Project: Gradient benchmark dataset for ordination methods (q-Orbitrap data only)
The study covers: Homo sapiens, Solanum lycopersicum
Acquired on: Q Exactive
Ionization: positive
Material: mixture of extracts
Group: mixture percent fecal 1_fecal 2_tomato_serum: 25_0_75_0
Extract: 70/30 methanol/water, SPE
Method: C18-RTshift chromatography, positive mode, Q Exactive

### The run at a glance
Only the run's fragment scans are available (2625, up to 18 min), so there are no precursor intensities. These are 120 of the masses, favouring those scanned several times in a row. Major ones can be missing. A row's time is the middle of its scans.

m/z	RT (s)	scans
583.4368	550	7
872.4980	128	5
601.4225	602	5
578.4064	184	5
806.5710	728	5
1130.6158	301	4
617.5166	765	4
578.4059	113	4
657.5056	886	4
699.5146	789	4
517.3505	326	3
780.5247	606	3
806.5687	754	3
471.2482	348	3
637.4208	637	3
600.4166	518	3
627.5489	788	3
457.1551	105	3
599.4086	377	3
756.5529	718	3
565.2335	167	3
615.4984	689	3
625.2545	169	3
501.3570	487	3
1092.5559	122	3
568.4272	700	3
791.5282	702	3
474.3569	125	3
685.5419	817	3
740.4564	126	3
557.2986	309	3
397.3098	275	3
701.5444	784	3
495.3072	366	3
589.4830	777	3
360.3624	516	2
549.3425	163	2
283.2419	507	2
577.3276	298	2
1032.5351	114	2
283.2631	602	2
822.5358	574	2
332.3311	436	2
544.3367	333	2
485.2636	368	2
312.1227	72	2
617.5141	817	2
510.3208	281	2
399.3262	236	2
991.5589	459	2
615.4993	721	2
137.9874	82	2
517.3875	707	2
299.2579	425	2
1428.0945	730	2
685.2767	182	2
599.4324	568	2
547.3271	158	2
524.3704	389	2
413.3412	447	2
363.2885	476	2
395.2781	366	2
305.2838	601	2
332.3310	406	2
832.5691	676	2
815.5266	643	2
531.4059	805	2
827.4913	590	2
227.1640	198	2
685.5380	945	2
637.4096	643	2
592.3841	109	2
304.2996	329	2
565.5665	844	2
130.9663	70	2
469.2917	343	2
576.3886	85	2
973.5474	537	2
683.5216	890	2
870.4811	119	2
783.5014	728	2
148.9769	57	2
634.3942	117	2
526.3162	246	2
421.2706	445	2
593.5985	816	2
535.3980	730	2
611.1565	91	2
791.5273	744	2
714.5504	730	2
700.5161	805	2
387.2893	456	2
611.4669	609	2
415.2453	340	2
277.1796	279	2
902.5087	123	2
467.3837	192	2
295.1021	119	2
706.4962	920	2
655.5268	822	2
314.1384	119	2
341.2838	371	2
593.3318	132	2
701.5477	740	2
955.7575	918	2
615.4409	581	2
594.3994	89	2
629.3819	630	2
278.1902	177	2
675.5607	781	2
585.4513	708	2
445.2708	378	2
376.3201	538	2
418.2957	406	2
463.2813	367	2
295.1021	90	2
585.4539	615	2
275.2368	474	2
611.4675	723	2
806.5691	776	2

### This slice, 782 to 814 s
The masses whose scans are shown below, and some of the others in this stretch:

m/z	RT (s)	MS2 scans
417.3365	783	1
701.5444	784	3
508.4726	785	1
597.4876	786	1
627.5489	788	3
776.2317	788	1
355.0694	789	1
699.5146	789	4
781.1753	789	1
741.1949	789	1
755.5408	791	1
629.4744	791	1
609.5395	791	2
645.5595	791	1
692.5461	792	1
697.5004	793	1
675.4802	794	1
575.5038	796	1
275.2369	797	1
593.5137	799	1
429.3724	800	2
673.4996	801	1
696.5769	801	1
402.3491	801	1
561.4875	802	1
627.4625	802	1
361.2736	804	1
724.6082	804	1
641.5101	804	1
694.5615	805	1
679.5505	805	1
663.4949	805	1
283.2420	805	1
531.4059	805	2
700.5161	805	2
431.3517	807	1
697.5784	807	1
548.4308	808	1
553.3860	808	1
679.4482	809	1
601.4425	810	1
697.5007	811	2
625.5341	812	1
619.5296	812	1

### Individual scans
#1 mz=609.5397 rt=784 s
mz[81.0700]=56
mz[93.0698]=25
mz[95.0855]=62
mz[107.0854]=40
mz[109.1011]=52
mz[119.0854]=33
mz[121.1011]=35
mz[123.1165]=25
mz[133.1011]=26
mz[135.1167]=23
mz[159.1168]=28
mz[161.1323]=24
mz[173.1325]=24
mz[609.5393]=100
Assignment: Candidate ion formulas, none certain: C45H69+ 0.68. If C45H69+: fragments: 173.1325 C13H17+, 161.1323 C12H17+, 159.1168 C12H15+, 119.0854 C9H11+, 109.1011 C8H13+, 107.0854 C8H11+, 95.0855 C7H11+, 93.0698 C7H9+, 81.0700 C6H9+. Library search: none.

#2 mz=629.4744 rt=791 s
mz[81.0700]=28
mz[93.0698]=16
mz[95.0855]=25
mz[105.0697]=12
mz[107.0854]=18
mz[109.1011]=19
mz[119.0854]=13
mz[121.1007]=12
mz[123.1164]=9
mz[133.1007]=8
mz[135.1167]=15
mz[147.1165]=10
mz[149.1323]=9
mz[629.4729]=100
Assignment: Low-mass fragments fit 149.1323 C11H17+, 119.0854 C9H11+, 109.1011 C8H13+, 107.0854 C8H11+, 105.0697 C8H9+, 95.0855 C7H11+, 93.0698 C7H9+, 81.0700 C6H9+. Candidate ion formulas, none certain: C37H66NaO6+ 0.13. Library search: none.

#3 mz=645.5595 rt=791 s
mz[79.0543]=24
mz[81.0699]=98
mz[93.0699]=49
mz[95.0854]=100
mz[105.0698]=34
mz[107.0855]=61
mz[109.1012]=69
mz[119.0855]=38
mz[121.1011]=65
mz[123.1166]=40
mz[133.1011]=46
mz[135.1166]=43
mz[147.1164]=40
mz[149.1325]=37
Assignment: The ion is best explained as C45H73O2+.
Peak formulas, by exact mass:
- 149.1325 C11H17+
- 119.0855 C9H11+
- 109.1012 C8H13+
- 107.0855 C8H11+
- 105.0698 C8H9+
- 95.0854 C7H11+
- 93.0699 C7H9+
- 81.0699 C6H9+
- 79.0543 C6H7+

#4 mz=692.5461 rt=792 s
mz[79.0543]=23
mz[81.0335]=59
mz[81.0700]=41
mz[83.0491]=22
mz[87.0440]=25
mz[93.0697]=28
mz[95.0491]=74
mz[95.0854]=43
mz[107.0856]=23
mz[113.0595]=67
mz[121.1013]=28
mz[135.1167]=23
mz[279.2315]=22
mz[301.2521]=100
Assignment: Candidate ion formulas, none certain: C41H74NO7+ 0.90. The first would be C41H73NO7 as [M+H]+. If C41H74NO7+: assigned ions: 301.2521 C21H33O+, 279.2315 C18H31O2+, 113.0595 C6H9O2+, 107.0856 C8H11+, 95.0854 C7H11+, 95.0491 C6H7O+, 93.0697 C7H9+, 87.0440 C4H7O2+, 83.0491 C5H7O+, 81.0700 C6H9+, 81.0335 C5H5O+, 79.0543 C6H7+. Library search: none.

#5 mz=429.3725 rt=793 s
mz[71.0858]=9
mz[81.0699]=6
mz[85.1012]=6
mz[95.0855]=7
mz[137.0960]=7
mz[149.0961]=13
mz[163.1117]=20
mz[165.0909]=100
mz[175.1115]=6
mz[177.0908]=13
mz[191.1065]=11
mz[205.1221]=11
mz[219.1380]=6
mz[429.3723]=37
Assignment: Ion formula C29H49O2+; adduct and structure open. Confidence 0.96.
Peak formulas, by exact mass:
- 429.3723 precursor
- 219.1380 C14H19O2+
- 205.1221 C13H17O2+
- 191.1065 C12H15O2+
- 177.0908 C11H13O2+
- 175.1115 C12H15O+
- 165.0909 C10H13O2+
- 163.1117 C11H15O+
- 149.0961 C10H13O+
- 137.0960 C9H13O+
- 95.0855 C7H11+
- 85.1012 C6H13+
- 81.0699 C6H9+
- 71.0858 C5H11+

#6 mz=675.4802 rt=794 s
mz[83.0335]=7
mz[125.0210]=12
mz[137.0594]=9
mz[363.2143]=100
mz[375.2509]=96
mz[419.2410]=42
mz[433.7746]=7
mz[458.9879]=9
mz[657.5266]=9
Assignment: Candidate ion formulas, none certain: C38H68NaO8+ 0.61. The first would be C38H68O8 as [M+Na]+. If C38H68NaO8+: assigned product ions: 419.2410 C22H36NaO6+, 375.2509 C21H36NaO4+, 363.2143 C19H32NaO5+, 137.0594 C8H9O2+, 125.0210 C4H6NaO3+. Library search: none.

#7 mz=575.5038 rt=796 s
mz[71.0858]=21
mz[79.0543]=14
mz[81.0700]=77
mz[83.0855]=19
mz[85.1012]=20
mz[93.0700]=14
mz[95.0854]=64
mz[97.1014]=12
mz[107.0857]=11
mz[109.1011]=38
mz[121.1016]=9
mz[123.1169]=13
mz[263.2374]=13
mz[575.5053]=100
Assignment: Tentative composition C37H67O4+. A better scan would help confirm this. Confidence 0.76.
Peak formulas, by exact mass:
- 575.5053 precursor
- 263.2374 C18H31O+
- 109.1011 C8H13+
- 107.0857 C8H11+
- 97.1014 C7H13+
- 95.0854 C7H11+
- 93.0700 C7H9+
- 85.1012 C6H13+
- 83.0855 C6H11+
- 81.0700 C6H9+
- 79.0543 C6H7+
- 71.0858 C5H11+

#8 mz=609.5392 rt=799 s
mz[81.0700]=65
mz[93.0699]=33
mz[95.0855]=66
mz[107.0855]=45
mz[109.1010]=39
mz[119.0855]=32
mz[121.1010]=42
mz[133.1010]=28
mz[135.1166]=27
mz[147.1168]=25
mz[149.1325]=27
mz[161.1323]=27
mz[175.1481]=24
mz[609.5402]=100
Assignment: Candidate ion formulas, none certain: C45H69+ 0.81. If C45H69+: assigned ions: 175.1481 C13H19+, 161.1323 C12H17+, 149.1325 C11H17+, 119.0855 C9H11+, 109.1010 C8H13+, 107.0855 C8H11+, 95.0855 C7H11+, 93.0699 C7H9+, 81.0700 C6H9+. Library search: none.

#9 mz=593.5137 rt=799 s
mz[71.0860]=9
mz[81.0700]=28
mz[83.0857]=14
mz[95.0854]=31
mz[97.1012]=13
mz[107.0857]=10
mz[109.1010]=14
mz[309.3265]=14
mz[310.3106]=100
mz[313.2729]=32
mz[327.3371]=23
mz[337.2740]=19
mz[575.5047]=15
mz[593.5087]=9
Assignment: Tentative composition C37H69O5+. Confidence 0.52.
Peak formulas, by exact mass:
- 593.5087 precursor
- 575.5047 C37H67O4+ (H2O lost)
- 337.2740 C21H37O3+
- 313.2729 C19H37O3+
- 109.1010 C8H13+
- 107.0857 C8H11+
- 97.1012 C7H13+
- 95.0854 C7H11+
- 83.0857 C6H11+
- 81.0700 C6H9+
- 71.0860 C5H11+

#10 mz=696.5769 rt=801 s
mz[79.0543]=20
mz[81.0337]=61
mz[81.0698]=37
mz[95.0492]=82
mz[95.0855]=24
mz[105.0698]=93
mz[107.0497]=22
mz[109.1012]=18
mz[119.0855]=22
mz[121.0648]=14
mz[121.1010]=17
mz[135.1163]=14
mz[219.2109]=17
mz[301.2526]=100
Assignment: Tentative composition C41H78NO7+. Confidence 0.65.
Peak formulas, by exact mass:
- 301.2526 C21H33O+
- 219.2109 C16H27+
- 121.0648 C8H9O+
- 119.0855 C9H11+
- 109.1012 C8H13+
- 107.0497 C7H7O+
- 105.0698 C8H9+
- 95.0855 C7H11+
- 95.0492 C6H7O+
- 81.0698 C6H9+
- 81.0337 C5H5O+
- 79.0543 C6H7+

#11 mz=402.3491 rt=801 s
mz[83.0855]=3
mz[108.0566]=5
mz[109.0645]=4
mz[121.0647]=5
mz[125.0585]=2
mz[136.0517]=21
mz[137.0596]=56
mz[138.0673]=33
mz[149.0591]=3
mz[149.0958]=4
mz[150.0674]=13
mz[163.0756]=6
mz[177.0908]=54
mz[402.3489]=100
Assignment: Low-mass fragments fit 149.0958 C10H13O+, 137.0596 C8H9O2+, 121.0647 C8H9O+, 109.0645 C7H9O+. Candidate ion formulas, none certain: C23H49NO2P+ 0.12. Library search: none.

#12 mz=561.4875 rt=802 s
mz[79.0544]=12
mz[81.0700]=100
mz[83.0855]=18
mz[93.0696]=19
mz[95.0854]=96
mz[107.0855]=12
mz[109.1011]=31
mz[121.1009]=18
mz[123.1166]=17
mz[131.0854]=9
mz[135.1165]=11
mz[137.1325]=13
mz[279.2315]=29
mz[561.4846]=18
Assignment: Ion formula C36H65O4+; adduct and structure open. Confidence 1.00.
Peak formulas, by exact mass:
- 561.4846 precursor
- 279.2315 C18H31O2+
- 137.1325 C10H17+
- 131.0854 C10H11+
- 109.1011 C8H13+
- 107.0855 C8H11+
- 95.0854 C7H11+
- 93.0696 C7H9+
- 83.0855 C6H11+
- 81.0700 C6H9+
- 79.0544 C6H7+

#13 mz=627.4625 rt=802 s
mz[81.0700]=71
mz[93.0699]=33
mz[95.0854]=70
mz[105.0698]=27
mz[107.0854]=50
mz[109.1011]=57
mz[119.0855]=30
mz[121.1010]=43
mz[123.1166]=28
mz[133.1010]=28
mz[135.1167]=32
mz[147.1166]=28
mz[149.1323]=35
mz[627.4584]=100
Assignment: Low-mass fragments fit 149.1323 C11H17+, 119.0855 C9H11+, 109.1011 C8H13+, 107.0854 C8H11+, 105.0698 C8H9+, 95.0854 C7H11+, 93.0699 C7H9+, 81.0700 C6H9+. Candidate ion formulas, none certain: C39H63O6+ 0.44. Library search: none.

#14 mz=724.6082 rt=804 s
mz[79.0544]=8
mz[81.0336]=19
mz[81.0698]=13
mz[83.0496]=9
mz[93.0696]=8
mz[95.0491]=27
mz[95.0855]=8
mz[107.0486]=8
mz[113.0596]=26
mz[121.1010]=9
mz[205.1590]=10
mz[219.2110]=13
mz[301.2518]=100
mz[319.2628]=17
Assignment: Best formula C43H81NO7 as [M+H]+; not identified further.
Peak formulas, by exact mass:
- 319.2628 C21H35O2+
- 301.2518 C21H33O+
- 219.2110 C16H27+
- 205.1590 C14H21O+
- 113.0596 C6H9O2+
- 107.0486 C7H7O+
- 95.0855 C7H11+
- 95.0491 C6H7O+
- 93.0696 C7H9+
- 83.0496 C5H7O+
- 81.0698 C6H9+
- 81.0336 C5H5O+
- 79.0544 C6H7+

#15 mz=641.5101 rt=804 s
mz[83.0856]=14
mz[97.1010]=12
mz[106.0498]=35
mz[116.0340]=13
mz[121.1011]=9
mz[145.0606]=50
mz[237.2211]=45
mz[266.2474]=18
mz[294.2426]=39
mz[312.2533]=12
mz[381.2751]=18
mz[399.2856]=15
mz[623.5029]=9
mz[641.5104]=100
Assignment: Ion C36H69N2O7+, likely [M+H]+ of C36H68N2O7; structure open. Confidence 0.98.
Peak formulas, by exact mass:
- 641.5104 precursor
- 399.2856 C21H39N2O5+
- 381.2751 C21H37N2O4+
- 312.2533 C18H34NO3+
- 294.2426 C18H32NO2+
- 266.2474 C17H32NO+
- 237.2211 C16H29O+
- 145.0606 C5H9N2O3+
- 116.0340 C4H6NO3+
- 106.0498 C3H8NO3+
- 97.1010 C7H13+
- 83.0856 C6H11+
Structure candidates for C36H68N2O7 [M+H]+, most likely first:
- CC(C)CCCCCCCCCCCC(=O)OC(CCCCCCCCCCC(C)C)CC(=O)NCC(=O)NC(CO)C(=O)O, p=10%
- Topostin D (D640), CCCCCCCCCCCCCC(CC(=O)NCC(=O)NC(CO)C(=O)O)OC(=O)CCCCCCCCCCCC(C)C, p=8%
- other, p=82%

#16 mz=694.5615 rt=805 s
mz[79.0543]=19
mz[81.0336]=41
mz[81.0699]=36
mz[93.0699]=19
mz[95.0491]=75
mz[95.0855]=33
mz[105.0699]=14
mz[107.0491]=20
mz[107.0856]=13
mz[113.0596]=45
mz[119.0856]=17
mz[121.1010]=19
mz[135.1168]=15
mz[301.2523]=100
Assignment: Tentative composition C41H76NO7+. Another ion of the same compound would help confirm this. Confidence 0.63.
Peak formulas, by exact mass:
- 301.2523 C21H33O+
- 119.0856 C9H11+
- 113.0596 C6H9O2+
- 107.0856 C8H11+
- 107.0491 C7H7O+
- 105.0699 C8H9+
- 95.0855 C7H11+
- 95.0491 C6H7O+
- 93.0699 C7H9+
- 81.0699 C6H9+
- 81.0336 C5H5O+
- 79.0543 C6H7+

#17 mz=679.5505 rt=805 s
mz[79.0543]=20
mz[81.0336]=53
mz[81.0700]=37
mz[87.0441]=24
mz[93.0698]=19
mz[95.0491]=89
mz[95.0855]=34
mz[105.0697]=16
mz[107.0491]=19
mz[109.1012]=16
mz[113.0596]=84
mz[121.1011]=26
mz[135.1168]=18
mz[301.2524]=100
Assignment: Formula C41H74O7 ([M+H]+), rings plus double bonds: 5. No structure assigned.
Peak formulas, by exact mass:
- 301.2524 C21H33O+
- 113.0596 C6H9O2+
- 109.1012 C8H13+
- 107.0491 C7H7O+
- 105.0697 C8H9+
- 95.0855 C7H11+
- 95.0491 C6H7O+
- 93.0698 C7H9+
- 87.0441 C4H7O2+
- 81.0700 C6H9+
- 81.0336 C5H5O+
- 79.0543 C6H7+

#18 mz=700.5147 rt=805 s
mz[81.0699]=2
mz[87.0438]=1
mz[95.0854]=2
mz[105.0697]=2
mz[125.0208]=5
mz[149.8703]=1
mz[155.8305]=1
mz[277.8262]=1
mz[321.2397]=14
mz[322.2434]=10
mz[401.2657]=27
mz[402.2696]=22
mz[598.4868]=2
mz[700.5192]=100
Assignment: Low-mass fragments fit 105.0697 C8H9+, 95.0854 C7H11+, 87.0438 C4H7O2+, 81.0699 C6H9+. No confident formula. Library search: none.

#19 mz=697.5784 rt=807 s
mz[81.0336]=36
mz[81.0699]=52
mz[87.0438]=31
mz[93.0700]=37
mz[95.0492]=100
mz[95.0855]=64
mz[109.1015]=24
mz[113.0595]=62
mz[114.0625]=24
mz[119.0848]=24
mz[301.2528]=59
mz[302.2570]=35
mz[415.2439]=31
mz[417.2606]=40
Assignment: Low-mass fragments fit 113.0595 C6H9O2+, 109.1015 C8H13+, 95.0855 C7H11+, 95.0492 C6H7O+, 93.0700 C7H9+, 87.0438 C4H7O2+, 81.0699 C6H9+, 81.0336 C5H5O+. No confident formula. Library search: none.

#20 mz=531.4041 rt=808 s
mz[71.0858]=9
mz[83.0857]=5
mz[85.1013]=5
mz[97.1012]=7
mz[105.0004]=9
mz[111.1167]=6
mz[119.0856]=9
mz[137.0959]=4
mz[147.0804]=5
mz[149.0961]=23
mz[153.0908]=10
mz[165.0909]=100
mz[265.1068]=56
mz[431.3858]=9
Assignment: [M+H]+ of C33H54O5; a weak lead is Cc1c(C)c(OC(=O)CCC(=O)O)c(C)c2c1CCC(C)(CCCC(C)CCCC(C)CCCC(C)C)O2 or something close to it. Confidence 0.53.
Peak formulas, by exact mass:
- 265.1068 C14H17O5+
- 165.0909 C10H13O2+
- 153.0908 C9H13O2+
- 149.0961 C10H13O+
- 147.0804 C10H11O+
- 119.0856 C9H11+
- 111.1167 C8H15+
- 97.1012 C7H13+
- 85.1013 C6H13+
- 83.0857 C6H11+
- 71.0858 C5H11+

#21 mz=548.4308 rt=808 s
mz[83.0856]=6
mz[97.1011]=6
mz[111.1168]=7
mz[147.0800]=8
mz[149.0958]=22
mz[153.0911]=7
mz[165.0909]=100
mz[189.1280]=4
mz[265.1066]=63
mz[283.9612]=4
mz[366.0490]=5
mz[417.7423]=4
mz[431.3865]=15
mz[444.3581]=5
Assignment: Ion formula C33H58NO5+; adduct and structure open. Confidence 1.00.
Peak formulas, by exact mass:
- 431.3865 C29H51O2+
- 265.1066 C14H17O5+
- 189.1280 C13H17O+
- 165.0909 C10H13O2+
- 153.0911 C9H13O2+
- 149.0958 C10H13O+
- 147.0800 C10H11O+
- 111.1168 C8H15+
- 97.1011 C7H13+
- 83.0856 C6H11+

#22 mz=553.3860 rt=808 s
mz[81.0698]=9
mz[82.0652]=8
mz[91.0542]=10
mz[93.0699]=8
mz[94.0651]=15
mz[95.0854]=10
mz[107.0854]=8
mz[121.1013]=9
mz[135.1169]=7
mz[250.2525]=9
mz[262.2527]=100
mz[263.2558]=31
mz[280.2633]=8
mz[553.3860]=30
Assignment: Appears at about the same time as scan 20, and the two masses fit one molecule, C33H54O5, as [M+H]+ there and [M+Na]+ here. The ion is then C33H54NaO5+.

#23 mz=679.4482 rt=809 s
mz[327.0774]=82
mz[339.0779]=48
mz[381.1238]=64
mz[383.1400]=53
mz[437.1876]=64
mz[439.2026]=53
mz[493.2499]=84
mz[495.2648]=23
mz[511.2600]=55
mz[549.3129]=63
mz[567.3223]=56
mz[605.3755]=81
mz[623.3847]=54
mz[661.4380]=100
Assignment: Precursor loses H2O to 661.4380, C4H8 to 623.3847. Candidate ion formulas, none certain: C42H64O5P+ 0.57. The first would be C42H63O5P as [M+H]+. If C42H64O5P+: fragments: 661.4380 C42H62O4P+, 623.3847 C38H56O5P+, 605.3755 C38H54O4P+, 567.3223 C34H48O5P+, 549.3129 C34H46O4P+, 511.2600 C30H40O5P+, 495.2648 C30H40O4P+, 493.2499 C30H38O4P+, 439.2026 C26H32O4P+, 437.1876 C26H30O4P+, 383.1400 C22H24O4P+, 381.1238 C22H22O4P+, 339.0779 C19H16O4P+, 327.0774 C18H16O4P+. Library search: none.

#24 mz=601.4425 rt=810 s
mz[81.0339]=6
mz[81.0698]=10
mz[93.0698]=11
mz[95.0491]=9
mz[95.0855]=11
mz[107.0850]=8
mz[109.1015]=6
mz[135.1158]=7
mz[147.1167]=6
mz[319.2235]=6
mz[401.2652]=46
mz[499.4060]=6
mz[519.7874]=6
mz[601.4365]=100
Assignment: Low-mass fragments fit 109.1015 C8H13+, 107.0850 C8H11+, 95.0855 C7H11+, 95.0491 C6H7O+, 93.0698 C7H9+, 81.0698 C6H9+, 81.0339 C5H5O+. No confident formula. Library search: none.

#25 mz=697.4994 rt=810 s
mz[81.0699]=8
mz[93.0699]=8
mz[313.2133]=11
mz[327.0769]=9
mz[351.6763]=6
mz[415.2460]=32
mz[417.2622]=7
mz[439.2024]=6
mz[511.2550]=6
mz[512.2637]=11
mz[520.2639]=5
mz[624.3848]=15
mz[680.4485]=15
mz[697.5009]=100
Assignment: Low-mass fragments fit 93.0699 C7H9+, 81.0699 C6H9+. No confident formula. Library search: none.

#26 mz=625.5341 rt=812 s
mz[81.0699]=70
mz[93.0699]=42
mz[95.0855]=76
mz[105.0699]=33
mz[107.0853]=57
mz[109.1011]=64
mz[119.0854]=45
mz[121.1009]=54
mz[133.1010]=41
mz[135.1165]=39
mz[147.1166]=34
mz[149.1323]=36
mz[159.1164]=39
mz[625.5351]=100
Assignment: Tentative composition C45H69O+. Confidence 0.58.
Peak formulas, by exact mass:
- 625.5351 precursor
- 159.1164 C12H15+
- 149.1323 C11H17+
- 119.0854 C9H11+
- 109.1011 C8H13+
- 107.0853 C8H11+
- 105.0699 C8H9+
- 95.0855 C7H11+
- 93.0699 C7H9+
- 81.0699 C6H9+

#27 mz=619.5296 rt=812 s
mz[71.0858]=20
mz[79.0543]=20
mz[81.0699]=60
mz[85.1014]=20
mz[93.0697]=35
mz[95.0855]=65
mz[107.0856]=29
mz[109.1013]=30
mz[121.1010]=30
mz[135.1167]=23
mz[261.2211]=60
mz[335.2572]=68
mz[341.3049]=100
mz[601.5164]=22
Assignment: Ion C39H71O5+, likely [M+H]+ of C39H70O5; structure open. Confidence 0.97.
Peak formulas, by exact mass:
- 341.3049 C21H41O3+
- 335.2572 C21H35O3+
- 261.2211 C18H29O+
- 109.1013 C8H13+
- 107.0856 C8H11+
- 95.0855 C7H11+
- 93.0697 C7H9+
- 85.1014 C6H13+
- 81.0699 C6H9+
- 79.0543 C6H7+
- 71.0858 C5H11+

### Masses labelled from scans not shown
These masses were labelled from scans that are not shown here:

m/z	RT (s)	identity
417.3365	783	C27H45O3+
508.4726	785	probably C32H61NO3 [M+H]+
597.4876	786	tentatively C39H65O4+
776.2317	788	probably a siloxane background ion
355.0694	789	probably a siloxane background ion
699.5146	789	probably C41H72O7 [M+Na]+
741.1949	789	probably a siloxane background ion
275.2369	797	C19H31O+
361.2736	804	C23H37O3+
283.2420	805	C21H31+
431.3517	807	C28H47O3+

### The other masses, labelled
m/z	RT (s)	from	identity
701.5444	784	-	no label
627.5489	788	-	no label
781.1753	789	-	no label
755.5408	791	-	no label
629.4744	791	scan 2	no label
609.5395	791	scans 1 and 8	no label
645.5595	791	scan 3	C45H73O2+
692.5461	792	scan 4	no label
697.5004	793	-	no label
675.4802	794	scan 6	no label
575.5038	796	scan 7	tentatively C37H67O4+
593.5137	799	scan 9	tentatively C37H69O5+
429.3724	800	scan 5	C29H49O2+
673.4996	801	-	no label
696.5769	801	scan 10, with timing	probably [M+NH4]+ of the molecule that gives 679.5505 (C41H74O7)
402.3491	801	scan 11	no label
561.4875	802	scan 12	C36H65O4+
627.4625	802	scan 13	no label
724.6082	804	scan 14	probably C43H81NO7 [M+H]+
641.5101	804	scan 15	probably C36H68N2O7 [M+H]+
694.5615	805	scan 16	tentatively C41H76NO7+
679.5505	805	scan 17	probably C41H74O7 [M+H]+
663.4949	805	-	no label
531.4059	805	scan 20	tentatively Cc1c(C)c(OC(=O)CCC(=O)O)c(C)c2c1CCC(C)(CCCC(C)CCCC(C)CCCC(C)C)O2 or an isomer, C33H54O5 [M+H]+
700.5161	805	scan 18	no label
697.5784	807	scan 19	no label
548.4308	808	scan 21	C33H58NO5+
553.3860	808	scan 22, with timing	probably [M+Na]+ of the molecule that gives 531.4059 (C33H54O5)
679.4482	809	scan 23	no label
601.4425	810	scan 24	no label
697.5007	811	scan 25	no label
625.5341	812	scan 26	tentatively C45H69O+
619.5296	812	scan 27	probably C39H70O5 [M+H]+

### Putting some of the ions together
- At 805 s, 2 masses probably come from one molecule, C41H74O7: 679.5505 [M+H]+ and 696.5769 [M+NH4]+.
- At 805 s, 2 masses probably come from one molecule, tentatively Cc1c(C)c(OC(=O)CCC(=O)O)c(C)c2c1CCC(C)(CCCC(C)CCCC(C)CCCC(C)C)O2 or an isomer (C33H54O5): 531.4059 [M+H]+ and 553.3860 [M+Na]+.